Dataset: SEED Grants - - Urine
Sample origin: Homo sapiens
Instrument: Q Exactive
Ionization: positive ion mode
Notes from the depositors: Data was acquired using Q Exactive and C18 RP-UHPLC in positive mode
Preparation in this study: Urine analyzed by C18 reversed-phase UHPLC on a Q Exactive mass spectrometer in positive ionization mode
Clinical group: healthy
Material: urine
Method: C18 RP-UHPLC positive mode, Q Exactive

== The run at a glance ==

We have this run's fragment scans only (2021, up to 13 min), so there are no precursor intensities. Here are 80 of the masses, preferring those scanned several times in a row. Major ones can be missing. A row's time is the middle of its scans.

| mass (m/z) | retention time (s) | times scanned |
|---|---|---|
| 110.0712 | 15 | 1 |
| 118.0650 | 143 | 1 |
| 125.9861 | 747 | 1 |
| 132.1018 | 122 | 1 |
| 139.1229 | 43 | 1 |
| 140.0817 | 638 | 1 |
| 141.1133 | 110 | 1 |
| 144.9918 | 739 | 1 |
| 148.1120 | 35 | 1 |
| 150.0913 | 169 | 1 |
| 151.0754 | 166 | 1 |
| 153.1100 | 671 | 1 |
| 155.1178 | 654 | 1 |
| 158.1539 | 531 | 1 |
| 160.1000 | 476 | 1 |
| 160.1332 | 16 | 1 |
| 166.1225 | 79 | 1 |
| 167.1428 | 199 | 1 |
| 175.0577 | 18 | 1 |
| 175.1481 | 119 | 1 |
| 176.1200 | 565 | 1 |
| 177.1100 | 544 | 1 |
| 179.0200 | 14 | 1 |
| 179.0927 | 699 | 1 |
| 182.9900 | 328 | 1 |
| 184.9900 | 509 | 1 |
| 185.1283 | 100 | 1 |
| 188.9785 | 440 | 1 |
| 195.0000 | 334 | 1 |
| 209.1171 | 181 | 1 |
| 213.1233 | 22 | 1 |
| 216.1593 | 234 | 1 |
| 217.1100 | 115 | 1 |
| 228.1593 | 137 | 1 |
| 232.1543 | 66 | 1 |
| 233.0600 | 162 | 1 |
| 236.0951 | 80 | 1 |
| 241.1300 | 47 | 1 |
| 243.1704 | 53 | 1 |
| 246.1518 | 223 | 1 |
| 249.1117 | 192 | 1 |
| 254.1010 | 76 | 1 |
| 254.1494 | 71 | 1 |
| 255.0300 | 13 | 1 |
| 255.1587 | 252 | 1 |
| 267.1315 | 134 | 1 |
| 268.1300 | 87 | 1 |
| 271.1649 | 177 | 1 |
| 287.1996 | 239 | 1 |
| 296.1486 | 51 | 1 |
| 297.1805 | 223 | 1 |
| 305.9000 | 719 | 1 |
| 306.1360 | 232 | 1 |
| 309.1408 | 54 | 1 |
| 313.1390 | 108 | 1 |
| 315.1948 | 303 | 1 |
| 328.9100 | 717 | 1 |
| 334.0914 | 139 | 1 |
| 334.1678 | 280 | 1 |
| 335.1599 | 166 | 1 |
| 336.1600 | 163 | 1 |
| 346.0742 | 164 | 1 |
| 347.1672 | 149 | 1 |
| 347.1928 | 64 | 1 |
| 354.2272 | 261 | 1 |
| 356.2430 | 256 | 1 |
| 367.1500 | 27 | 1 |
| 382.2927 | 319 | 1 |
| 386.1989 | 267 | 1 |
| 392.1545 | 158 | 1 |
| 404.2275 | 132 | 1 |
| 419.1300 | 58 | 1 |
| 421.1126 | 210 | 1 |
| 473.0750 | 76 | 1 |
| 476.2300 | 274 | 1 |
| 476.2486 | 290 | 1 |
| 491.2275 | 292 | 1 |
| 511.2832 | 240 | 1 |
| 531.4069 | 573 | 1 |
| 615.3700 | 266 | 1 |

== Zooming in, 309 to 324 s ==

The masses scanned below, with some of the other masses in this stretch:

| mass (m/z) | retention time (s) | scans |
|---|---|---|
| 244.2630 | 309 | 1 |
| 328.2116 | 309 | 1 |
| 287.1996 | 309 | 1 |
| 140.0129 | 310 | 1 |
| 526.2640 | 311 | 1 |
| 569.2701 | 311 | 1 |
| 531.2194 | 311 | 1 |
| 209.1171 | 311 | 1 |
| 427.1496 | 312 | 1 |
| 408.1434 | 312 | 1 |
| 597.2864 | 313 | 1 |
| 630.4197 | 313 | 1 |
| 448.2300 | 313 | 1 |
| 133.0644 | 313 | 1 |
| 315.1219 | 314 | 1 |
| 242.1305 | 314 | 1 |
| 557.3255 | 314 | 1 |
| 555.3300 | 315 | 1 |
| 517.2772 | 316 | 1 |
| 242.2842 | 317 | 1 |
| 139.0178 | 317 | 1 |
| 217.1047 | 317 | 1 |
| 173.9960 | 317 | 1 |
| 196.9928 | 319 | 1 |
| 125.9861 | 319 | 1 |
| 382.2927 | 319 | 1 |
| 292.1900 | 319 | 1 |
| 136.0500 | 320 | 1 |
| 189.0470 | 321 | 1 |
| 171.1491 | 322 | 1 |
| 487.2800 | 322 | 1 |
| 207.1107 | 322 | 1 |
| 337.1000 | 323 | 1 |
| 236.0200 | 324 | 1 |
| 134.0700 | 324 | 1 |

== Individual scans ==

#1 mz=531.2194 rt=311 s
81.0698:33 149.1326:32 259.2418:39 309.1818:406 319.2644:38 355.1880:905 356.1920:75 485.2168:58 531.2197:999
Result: Ion C26H36NaO10+, likely [M+Na]+ of C26H36O10; structure open.
Annotated peaks: 259.2418 C19H31+ | 309.1818 C19H26NaO2+ | 355.1880 C20H28NaO4+ loss of C6H8O6 | 485.2168 C25H34NaO8+ loss of CH2O2 | 531.2197 C26H36NaO10+ precursor

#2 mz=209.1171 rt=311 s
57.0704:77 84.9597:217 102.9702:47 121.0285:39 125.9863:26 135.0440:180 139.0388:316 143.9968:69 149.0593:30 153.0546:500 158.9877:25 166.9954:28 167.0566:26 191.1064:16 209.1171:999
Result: The ion is C12H17O3+.
Possible structures for C12H16O3 [M+H]+ (probability): 1-(2,4-dihydroxyphenyl)-3-methylpentan-1-one, CCC(C)CC(=O)c1ccc(O)cc1O (0.10) | 1-(2,4-dihydroxyphenyl)-3,3-dimethylbutan-1-one, CC(C)(C)CC(=O)c1ccc(O)cc1O (0.03) | none of these (0.87)
Annotated peaks: 57.0704 C4H9+ loss of C8H8O3 | 121.0285 C7H5O2+ loss of C5H12O | 135.0440 C8H7O2+ loss of C4H10O | 139.0388 C7H7O3+ loss of C5H10 | 149.0593 C9H9O2+ loss of C3H8O | 153.0546 C8H9O3+ loss of C4H8 | 209.1171 C12H17O3+ precursor

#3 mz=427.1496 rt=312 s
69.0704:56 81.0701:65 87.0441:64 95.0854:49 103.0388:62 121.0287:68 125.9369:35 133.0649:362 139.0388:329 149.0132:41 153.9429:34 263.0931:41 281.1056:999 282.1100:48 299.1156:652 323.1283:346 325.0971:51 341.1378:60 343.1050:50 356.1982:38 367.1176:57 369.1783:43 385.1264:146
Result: Formula candidates: C22H23N2O7+, score 0.79. Top candidate: [M+H]+ of C22H22N2O7. Assuming C22H23N2O7+: fragment formulas: 385.1264 C21H21O7+, 367.1176 C21H19O6+, 341.1378 C20H21O5+, 325.0971 C21H13N2O2+, 323.1283 C20H19O4+, 139.0388 C7H7O3+, 133.0649 C9H9O+, 121.0287 C7H5O2+, 103.0388 C4H7O3+, 95.0854 C7H11+, 87.0441 C4H7O2+, 81.0701 C6H9+, 69.0704 C5H9+.

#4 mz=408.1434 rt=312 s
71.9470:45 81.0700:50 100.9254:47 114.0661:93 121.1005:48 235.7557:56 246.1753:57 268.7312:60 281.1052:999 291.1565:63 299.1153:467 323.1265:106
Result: Formula candidates: C15H26N3O8S+, score 0.52. Assuming C15H26N3O8S+: fragment formulas: 323.1265 C12H23N2O6S+, 299.1153 C11H23O7S+, 291.1565 C12H23N2O6+, 281.1052 C11H21O6S+, 121.1005 C9H13+, 114.0661 C4H8N3O+, 81.0700 C6H9+.

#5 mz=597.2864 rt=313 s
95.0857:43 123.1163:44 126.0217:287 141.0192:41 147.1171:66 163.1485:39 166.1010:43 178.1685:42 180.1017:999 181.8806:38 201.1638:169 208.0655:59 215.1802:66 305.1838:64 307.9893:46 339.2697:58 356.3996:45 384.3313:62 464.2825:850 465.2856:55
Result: Likely Taurochenodeoxycholic acid 3-sulfate, CC(CCC(=O)NCCS(=O)(=O)O)C1CCC2C3C(O)CC4CC(OS(=O)(=O)O)CCC4(C)C3CCC12C or a close isomer (C26H45NO9S2, [M+NH4]+).
Possible structures for C26H45NO9S2 [M+NH4]+ (probability): Taurochenodeoxycholic acid 3-sulfate, CC(CCC(=O)NCCS(=O)(=O)O)C1CCC2C3C(O)CC4CC(OS(=O)(=O)O)CCC4(C)C3CCC12C (0.42) | Taurochenodeoxycholic acid 7-sulfate, CC(CCC(=O)NCCS(=O)(=O)O)C1CCC2C3C(OS(=O)(=O)O)CC4CC(O)CCC4(C)C3CCC12C (0.08) | taurodeoxycholic acid 3-sulfate, CC(CCC(=O)NCCS(=O)(=O)O)C1CCC2C3CCC4CC(OS(=O)(=O)O)CCC4(C)C3CC(O)C12C (0.07) | none of these (0.43)
Annotated peaks: 95.0857 C7H11+ | 123.1163 C9H15+ | 126.0217 C2H8NO3S+ | 141.0192 C6H5O4+ | 147.1171 C11H15+ | 180.1017 C10H14NO2+ | 201.1638 C15H21+ | 215.1802 C16H23+ | 307.9893 C9H10NO7S2+ | 339.2697 C24H35O+ | 384.3313 C23H46NOS+

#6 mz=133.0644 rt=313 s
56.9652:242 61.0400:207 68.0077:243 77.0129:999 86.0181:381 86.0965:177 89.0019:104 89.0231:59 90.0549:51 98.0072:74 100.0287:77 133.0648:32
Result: Small ions: 86.0965 C5H12N+. Commonly read as 86.0965 (leucine or isoleucine immonium), though other structures fit.

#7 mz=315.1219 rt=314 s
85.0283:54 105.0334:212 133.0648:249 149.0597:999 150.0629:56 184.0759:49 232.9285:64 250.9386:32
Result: Likely Diethylene glycol dibenzoate, O=C(OCCOCCOC(=O)c1ccccc1)c1ccccc1 (C18H18O5, [M+H]+).
Possible structures for C18H18O5 [M+H]+ (probability): Diethylene glycol dibenzoate, O=C(OCCOCCOC(=O)c1ccccc1)c1ccccc1 (0.81) | none of these (0.19)
Annotated peaks: 85.0283 C4H5O2+ | 105.0334 C7H5O+ benzoyl | 133.0648 C9H9O+ loss of C9H10O4 | 149.0597 C9H9O2+ (*CCOC(=O)c1ccccc1)

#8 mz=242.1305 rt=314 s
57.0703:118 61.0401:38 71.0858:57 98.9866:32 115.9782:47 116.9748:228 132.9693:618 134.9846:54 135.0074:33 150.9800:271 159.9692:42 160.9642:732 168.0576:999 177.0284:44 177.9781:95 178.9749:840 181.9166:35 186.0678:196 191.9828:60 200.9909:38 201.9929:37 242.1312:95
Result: Likely threo-Dihydrobupropion, CC(NC(C)(C)C)C(O)c1cccc(Cl)c1 (C13H20ClNO, [M+H]+). Much of the strong signal is not assigned to this ion.

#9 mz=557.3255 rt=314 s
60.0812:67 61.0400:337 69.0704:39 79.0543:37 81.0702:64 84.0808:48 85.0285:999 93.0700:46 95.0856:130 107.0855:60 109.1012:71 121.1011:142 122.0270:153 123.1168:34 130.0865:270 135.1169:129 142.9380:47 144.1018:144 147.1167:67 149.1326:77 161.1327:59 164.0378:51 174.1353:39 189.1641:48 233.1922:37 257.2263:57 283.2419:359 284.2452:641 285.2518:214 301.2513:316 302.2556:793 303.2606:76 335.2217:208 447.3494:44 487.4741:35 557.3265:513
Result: Small ions: 161.1327 C12H17+, 149.1326 C11H17+, 147.1167 C11H15+, 144.1018 C7H14NO2+, 135.1169 C10H15+, 130.0865 C6H12NO2+, 121.1011 C9H13+, 109.1012 C8H13+, 107.0855 C8H11+, 95.0856 C7H11+, 85.0285 C4H5O2+, 81.0702 C6H9+, 60.0812 C3H10N+. Commonly read as 85.0285 (the acylcarnitine marker), though other structures fit.

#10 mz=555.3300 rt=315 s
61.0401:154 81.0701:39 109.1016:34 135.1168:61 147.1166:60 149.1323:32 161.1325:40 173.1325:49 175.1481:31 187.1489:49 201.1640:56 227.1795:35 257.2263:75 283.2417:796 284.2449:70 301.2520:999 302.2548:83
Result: Ion C28H47N2O9+, likely [M+NH4]+ of C28H43NO9; structure open.
Possible structures for C28H43NO9 [M+NH4]+ (probability): CC(=O)C1CCC2C3CCC4CC(OC(=O)NC5OC(C(=O)O)C(O)C(O)C5O)CCC4(C)C3CCC12C (in silico) (0.13) | none of these (0.87)
Annotated peaks: 135.1168 C10H15+ | 147.1166 C11H15+ | 161.1325 C12H17+ | 173.1325 C13H17+ | 187.1489 C14H19+ | 201.1640 C15H21+ | 257.2263 C19H29+ | 283.2417 C21H31+ | 301.2520 C21H33O+

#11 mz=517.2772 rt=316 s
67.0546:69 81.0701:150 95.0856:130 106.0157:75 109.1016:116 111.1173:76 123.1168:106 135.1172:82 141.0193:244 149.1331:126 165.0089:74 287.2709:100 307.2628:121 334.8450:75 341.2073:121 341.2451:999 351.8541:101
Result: Tentative composition C27H42NaO8+.
Annotated peaks: 67.0546 C5H7+ | 81.0701 C6H9+ | 95.0856 C7H11+ | 109.1016 C8H13+ | 111.1173 C8H15+ | 123.1168 C9H15+ | 135.1172 C10H15+ | 149.1331 C11H17+ | 307.2628 C20H35O2+ | 341.2073 C20H30NaO3+ loss of C7H12O5 | 341.2451 C21H34NaO2+ loss of C6H8O6

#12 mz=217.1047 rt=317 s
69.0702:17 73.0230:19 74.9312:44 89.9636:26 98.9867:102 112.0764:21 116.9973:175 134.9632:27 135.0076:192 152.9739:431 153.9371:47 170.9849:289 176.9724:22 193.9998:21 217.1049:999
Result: Reads as inorganic or metal-containing ion. This scan alone may not settle the call.

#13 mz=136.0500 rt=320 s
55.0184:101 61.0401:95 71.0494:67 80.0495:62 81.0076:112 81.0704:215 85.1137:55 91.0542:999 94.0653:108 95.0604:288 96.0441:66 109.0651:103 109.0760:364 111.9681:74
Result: Small ions: 91.0542 C7H7+, 81.0704 C6H9+, 80.0495 C5H6N+, 71.0494 C4H7O+, 55.0184 C3H3O+. Commonly read as 91.0542 (benzyl or tropylium), though other structures fit.

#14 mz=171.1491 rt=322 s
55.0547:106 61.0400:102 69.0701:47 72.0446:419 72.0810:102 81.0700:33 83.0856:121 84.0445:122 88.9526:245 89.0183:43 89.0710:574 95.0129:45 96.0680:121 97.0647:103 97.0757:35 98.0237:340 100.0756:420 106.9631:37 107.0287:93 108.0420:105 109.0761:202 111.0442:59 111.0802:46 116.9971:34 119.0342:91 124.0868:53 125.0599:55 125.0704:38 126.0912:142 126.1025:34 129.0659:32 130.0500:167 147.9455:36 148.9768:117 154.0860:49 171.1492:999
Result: Ion C9H19N2O+, likely [M+H]+ of C9H18N2O; structure open.
Annotated peaks: 55.0547 C4H7+ loss of C5H12N2O | 69.0701 C5H9+ loss of C4H10N2O | 72.0446 C3H6NO+ loss of C6H13N | 72.0810 C4H10N+ loss of C5H9NO | 81.0700 C6H9+ loss of C3H10N2O | 83.0856 C6H11+ loss of C3H8N2O | 84.0445 C4H6NO+ loss of C5H13N | 89.0710 C3H9N2O+ loss of C6H10 | 97.0647 C6H9O+ loss of C3H10N2 | 97.0757 C5H9N2+ loss of C4H10O | 100.0756 C5H10NO+ loss of C4H9N | 109.0761 C6H9N2+ | 126.0912 C7H12NO+ loss of C2H7N | 171.1492 C9H19N2O+ precursor

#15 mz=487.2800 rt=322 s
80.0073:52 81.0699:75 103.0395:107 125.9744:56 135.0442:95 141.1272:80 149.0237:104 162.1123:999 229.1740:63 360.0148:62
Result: Small ions: 162.1123 C7H16NO3+, 103.0395 C4H7O3+, 81.0699 C6H9+.

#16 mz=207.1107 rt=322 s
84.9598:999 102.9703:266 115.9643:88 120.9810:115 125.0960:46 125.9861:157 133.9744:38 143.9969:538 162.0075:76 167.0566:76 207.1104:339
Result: Tentative composition C9H16N2NaO2+. Another ion of the same compound would help confirm this. Much of the strong signal is not assigned to this ion.

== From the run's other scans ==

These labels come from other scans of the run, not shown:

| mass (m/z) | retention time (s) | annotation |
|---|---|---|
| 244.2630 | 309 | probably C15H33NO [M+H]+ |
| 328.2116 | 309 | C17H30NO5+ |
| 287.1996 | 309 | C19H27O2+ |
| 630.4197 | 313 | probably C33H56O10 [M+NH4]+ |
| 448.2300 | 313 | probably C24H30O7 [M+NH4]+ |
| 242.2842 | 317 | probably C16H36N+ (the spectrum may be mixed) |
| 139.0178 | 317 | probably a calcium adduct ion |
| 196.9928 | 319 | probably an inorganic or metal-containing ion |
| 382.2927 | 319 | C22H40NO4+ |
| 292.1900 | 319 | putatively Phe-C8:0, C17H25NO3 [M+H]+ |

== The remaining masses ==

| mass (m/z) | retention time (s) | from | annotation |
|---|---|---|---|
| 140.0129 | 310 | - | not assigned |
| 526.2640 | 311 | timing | probably [M+NH4]+ of the molecule that gives 531.2194 (C26H36O10) |
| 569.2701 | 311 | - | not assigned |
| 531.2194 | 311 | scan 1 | probably C26H36O10 [M+Na]+ |
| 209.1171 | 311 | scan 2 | C12H17O3+ |
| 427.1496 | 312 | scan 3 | not assigned |
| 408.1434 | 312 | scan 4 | not assigned |
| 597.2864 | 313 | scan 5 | likely Taurochenodeoxycholic acid 3-sulfate or an isomer, C26H45NO9S2 [M+NH4]+ |
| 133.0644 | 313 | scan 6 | not assigned |
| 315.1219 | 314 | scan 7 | likely Diethylene glycol dibenzoate, C18H18O5 [M+H]+, usually a lab contaminant |
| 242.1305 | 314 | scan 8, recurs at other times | likely threo-Dihydrobupropion, C13H20ClNO [M+H]+ (the spectrum may be mixed) (perhaps background, or a peak's tail) |
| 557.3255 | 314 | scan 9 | not assigned |
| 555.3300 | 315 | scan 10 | probably C28H43NO9 [M+NH4]+ |
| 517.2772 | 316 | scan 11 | tentatively C27H42NaO8+ |
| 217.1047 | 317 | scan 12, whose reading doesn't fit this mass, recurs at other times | not assigned (perhaps background, or a peak's tail) |
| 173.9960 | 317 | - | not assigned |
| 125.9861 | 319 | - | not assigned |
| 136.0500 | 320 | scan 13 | not assigned |
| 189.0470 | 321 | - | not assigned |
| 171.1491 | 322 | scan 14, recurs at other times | probably C9H18N2O [M+H]+ (perhaps background, or a peak's tail) |
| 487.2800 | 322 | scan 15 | not assigned |
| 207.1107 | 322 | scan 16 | tentatively C9H16N2NaO2+ (the spectrum may be mixed) |
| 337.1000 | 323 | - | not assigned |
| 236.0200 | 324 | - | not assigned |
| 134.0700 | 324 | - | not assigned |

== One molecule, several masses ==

- At 311 s, 2 masses probably come from one molecule, C26H36O10: 531.2194 [M+Na]+ and 526.2640 [M+NH4]+.